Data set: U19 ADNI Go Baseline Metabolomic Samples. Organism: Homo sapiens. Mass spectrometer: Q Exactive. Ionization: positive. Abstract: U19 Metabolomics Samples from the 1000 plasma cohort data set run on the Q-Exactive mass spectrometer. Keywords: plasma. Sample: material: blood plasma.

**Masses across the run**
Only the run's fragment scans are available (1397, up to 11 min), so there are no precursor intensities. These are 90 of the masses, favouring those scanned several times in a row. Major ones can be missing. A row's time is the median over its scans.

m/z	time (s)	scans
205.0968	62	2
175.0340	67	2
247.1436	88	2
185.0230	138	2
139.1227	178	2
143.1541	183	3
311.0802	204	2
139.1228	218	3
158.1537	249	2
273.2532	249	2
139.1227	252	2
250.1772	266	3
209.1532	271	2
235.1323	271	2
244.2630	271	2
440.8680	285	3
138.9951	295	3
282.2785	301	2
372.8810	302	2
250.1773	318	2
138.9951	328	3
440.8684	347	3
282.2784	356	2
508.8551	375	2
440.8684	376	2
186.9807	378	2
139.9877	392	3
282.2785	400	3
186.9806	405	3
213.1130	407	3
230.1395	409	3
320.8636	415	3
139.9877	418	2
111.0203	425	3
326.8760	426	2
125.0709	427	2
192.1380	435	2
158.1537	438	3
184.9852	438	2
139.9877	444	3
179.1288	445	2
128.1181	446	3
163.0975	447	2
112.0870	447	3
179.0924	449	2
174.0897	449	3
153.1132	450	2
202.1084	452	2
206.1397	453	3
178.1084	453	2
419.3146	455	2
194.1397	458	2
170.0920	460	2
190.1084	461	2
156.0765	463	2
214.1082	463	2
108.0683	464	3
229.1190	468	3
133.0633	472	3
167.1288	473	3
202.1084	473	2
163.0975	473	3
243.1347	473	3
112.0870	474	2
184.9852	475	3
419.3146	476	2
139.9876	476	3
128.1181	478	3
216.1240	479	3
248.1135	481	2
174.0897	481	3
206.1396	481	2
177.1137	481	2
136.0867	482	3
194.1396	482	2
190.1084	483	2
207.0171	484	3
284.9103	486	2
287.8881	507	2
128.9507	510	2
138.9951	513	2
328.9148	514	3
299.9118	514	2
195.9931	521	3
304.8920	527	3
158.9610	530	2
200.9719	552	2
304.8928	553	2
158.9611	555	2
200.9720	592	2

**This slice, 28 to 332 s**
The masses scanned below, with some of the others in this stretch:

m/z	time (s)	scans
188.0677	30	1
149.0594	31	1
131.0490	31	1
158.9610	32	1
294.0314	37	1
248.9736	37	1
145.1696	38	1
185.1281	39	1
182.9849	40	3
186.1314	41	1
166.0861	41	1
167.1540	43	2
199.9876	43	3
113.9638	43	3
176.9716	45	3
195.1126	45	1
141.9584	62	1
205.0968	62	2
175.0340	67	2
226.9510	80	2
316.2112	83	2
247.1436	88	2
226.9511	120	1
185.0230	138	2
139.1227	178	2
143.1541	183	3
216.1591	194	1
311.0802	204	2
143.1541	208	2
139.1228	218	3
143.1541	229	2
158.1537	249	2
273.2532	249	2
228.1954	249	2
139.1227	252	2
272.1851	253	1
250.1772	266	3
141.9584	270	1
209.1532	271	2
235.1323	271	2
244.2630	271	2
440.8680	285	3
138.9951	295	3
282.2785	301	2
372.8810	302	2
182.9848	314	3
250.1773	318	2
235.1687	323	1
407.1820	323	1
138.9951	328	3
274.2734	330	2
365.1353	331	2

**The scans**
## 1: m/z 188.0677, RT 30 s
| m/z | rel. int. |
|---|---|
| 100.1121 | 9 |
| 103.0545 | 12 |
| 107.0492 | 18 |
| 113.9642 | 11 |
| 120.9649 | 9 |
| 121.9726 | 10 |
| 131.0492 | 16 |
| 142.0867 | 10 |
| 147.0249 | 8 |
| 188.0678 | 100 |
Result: Tentative composition C9H11NNaO2+. This scan alone may not settle the call.

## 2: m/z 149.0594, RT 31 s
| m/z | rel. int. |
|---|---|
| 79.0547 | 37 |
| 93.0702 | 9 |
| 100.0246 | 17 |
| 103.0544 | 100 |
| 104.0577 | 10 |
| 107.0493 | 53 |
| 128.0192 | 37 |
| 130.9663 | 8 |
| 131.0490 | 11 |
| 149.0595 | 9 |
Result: Ion C9H9O2+, likely [M+H]+ of C9H8O2; structure open.
Candidates, with the chance of each: O=C(O)CC(O)c1ccccc1 as [M+H-H2O]+ 0.16; 3-Isochromanone, O=C1Cc2ccccc2CO1 as [M+H]+ 0.03; none of these 0.81
Peak assignments: 79.0547: C6H7+ (C3H2O2 lost); 93.0702: C7H9+ (C2O2 lost); 103.0544: C8H7+ (CH2O2 lost); 107.0493: C7H7O+ (C2H2O lost); 131.0490: C9H7O+ (H2O lost); 149.0595: precursor

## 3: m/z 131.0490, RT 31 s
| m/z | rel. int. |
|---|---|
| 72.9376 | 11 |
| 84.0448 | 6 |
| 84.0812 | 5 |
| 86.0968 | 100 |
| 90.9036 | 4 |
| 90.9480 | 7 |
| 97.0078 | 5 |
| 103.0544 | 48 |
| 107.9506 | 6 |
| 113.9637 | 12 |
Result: Appears at about the same time as scan 2, and the two masses fit one molecule, C9H8O2, as [M+H]+ there and [M+H-H2O]+ here. Going by this scan only: Mass differences fit CO to 103.0544. By mass alone: 103.0544 C8H7+, 84.0812 C5H10N+.

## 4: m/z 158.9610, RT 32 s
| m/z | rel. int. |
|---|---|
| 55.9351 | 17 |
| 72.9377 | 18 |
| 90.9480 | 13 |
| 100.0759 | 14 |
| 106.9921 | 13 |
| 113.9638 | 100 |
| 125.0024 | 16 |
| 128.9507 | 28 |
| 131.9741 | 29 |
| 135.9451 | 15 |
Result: Likely inorganic or metal-containing ion.

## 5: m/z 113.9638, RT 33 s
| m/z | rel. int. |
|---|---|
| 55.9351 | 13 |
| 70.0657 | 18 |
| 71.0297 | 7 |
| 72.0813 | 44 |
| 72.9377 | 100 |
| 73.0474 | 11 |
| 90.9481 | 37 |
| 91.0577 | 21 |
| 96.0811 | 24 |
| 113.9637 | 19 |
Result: Likely iron adduct ion: FeC2H4NO+. This scan alone may not settle the call.

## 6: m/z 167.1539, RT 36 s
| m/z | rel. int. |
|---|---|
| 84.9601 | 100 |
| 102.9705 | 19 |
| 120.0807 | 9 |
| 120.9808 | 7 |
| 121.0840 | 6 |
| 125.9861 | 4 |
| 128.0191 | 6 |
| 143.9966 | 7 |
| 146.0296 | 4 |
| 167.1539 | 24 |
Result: Tentative composition C10H19N2+. The call may need more than this one scan. Some main peaks are unassigned, so the spectrum may be mixed.

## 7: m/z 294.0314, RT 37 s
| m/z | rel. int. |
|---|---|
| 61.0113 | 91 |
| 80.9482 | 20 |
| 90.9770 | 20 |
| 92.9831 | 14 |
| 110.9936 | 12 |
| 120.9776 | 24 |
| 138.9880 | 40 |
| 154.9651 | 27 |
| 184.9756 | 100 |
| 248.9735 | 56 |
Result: Likely inorganic or metal-containing ion.

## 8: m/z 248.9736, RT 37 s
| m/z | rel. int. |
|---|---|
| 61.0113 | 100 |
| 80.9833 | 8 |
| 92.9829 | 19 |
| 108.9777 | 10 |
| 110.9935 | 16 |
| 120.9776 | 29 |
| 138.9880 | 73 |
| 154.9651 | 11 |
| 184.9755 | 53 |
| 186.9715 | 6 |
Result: Likely inorganic or metal-containing ion.

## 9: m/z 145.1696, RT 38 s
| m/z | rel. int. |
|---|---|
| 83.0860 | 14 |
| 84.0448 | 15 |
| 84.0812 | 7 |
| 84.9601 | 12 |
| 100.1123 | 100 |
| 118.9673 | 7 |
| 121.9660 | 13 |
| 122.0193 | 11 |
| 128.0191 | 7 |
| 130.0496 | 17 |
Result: Ion C8H21N2+, likely [M+H]+ of C8H20N2; structure open. Class: Organonitrogen compounds.
Peak assignments: 100.1123: C6H14N+ (C2H7N lost)

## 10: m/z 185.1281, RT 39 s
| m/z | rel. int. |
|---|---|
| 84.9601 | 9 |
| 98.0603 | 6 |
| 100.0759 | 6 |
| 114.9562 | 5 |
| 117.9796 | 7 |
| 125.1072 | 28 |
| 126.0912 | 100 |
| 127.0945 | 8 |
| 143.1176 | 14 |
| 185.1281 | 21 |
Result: [M+H]+ of C9H16N2O2; best candidate, uncertain: N-[3-(2-oxopyrrolidin-1-yl)propyl]acetamide, CC(=O)NCCCN1CCCC1=O.
Candidates for C9H16N2O2 [M+H]+, with the chance of each: N-[3-(2-oxopyrrolidin-1-yl)propyl]acetamide, CC(=O)NCCCN1CCCC1=O 0.51; none of these 0.49
Peak assignments: 98.0603: C5H8NO+ (C4H9NO lost); 100.0759: C5H10NO+ (C4H7NO lost); 125.1072: C7H13N2+ (C2H4O2 lost); 126.0912: C7H12NO+ (C2H5NO lost); 143.1176: C7H15N2O+ (C2H2O lost); 185.1281: precursor

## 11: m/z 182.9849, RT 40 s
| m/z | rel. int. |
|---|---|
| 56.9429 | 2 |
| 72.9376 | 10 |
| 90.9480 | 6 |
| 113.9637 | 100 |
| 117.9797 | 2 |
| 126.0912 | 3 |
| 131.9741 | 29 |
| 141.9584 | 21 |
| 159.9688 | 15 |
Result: Likely inorganic or metal-containing ion.

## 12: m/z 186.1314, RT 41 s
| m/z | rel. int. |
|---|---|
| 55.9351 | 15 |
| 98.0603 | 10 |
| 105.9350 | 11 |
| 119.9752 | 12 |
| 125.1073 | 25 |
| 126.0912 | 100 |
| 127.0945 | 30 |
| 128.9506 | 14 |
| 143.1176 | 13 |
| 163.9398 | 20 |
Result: Ion C9H17N2O2+, likely [M+H]+ of C9H16N2O2; structure open. What was isolated is the M+1 isotope of that ion.

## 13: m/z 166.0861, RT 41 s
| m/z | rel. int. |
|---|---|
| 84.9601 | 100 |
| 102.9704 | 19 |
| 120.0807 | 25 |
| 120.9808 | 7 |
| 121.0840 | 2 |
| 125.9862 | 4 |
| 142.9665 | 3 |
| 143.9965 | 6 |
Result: Ion formula C9H12NO2+; adduct and structure open. Some main peaks are unassigned, so the spectrum may be mixed.

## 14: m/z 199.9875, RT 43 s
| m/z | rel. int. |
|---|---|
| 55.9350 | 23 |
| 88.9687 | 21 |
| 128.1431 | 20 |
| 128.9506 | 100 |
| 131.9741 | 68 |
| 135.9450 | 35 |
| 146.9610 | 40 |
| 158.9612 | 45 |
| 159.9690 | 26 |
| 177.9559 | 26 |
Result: Likely inorganic or metal-containing ion.

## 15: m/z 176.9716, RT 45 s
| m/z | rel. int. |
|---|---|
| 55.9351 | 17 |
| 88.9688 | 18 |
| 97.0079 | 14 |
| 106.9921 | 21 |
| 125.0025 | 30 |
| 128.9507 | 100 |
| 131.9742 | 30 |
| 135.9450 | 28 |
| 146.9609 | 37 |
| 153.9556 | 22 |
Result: Likely inorganic or metal-containing ion.

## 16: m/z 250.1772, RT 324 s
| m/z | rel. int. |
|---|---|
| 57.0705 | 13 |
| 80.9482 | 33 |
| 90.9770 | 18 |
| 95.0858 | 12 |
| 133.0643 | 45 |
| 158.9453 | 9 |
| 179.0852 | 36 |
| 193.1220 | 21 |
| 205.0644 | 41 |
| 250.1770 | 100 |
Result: Ion formula C13H25NNaO2+; adduct and structure open. This ion alone may not settle the call.

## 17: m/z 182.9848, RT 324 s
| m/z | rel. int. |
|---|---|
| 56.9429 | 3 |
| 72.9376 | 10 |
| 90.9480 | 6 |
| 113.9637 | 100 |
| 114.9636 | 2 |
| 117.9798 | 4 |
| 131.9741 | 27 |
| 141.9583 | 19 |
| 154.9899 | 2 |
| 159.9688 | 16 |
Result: Likely inorganic or metal-containing ion.

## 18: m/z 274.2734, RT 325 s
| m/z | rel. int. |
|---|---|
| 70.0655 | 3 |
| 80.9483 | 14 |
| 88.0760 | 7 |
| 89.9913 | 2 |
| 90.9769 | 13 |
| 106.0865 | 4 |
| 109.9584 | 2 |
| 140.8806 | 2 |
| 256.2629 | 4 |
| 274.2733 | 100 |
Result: Ion formula C16H36NO2+; adduct and structure open.

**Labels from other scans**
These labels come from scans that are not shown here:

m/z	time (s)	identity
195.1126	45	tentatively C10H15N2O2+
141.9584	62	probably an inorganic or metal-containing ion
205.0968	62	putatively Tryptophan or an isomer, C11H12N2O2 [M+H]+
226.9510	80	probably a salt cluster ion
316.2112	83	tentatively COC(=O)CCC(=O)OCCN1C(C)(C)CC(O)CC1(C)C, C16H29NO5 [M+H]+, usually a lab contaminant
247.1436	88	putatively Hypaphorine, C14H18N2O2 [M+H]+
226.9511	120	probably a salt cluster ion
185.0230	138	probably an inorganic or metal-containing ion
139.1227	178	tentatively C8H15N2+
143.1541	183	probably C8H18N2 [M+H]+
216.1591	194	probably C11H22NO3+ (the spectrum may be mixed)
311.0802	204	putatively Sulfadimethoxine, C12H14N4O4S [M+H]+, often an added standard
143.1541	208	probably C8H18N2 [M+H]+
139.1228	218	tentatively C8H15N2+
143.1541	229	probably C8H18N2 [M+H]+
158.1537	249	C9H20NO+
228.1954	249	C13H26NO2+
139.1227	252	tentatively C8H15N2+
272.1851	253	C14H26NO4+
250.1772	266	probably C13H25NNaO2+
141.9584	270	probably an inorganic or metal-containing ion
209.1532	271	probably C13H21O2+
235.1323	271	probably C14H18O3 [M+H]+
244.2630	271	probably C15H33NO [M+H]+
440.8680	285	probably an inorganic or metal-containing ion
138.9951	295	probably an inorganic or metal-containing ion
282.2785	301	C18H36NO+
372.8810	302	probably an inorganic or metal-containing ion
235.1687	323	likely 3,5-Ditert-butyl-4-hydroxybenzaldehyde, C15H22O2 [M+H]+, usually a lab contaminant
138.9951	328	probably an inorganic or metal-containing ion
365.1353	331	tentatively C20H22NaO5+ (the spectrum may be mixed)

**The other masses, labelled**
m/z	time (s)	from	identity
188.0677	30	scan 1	tentatively C9H11NNaO2+
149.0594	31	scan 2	probably C9H8O2 [M+H]+
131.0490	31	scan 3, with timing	probably [M+H-H2O]+ of the molecule that gives 149.0594 (C9H8O2)
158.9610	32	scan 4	probably an inorganic or metal-containing ion
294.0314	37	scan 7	probably an inorganic or metal-containing ion
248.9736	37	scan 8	probably an inorganic or metal-containing ion
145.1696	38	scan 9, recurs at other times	probably C8H20N2 [M+H]+ (perhaps background, or a peak's tail)
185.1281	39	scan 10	tentatively N-[3-(2-oxopyrrolidin-1-yl)propyl]acetamide, C9H16N2O2 [M+H]+
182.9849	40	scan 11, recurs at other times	probably an inorganic or metal-containing ion (perhaps background, or a peak's tail)
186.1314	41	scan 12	perhaps an isotope peak of C9H17N2O2+
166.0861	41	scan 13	probably C9H12NO2+ (the spectrum may be mixed)
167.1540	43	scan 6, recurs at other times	tentatively C10H19N2+ (the spectrum may be mixed) (perhaps background, or a peak's tail)
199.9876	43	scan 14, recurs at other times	probably an inorganic or metal-containing ion (perhaps background, or a peak's tail)
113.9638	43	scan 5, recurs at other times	probably an iron adduct ion (perhaps background, or a peak's tail)
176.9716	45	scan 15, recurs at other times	probably an inorganic or metal-containing ion (perhaps background, or a peak's tail)
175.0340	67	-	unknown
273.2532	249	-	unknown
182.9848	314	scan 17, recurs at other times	probably an inorganic or metal-containing ion (perhaps background, or a peak's tail)
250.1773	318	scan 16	probably C13H25NNaO2+
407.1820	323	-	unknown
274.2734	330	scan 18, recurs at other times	probably C16H36NO2+ (perhaps background, or a peak's tail)

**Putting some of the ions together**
- At 31 s, 2 masses probably come from one molecule, C9H8O2: 149.0594 [M+H]+ and 131.0490 [M+H-H2O]+.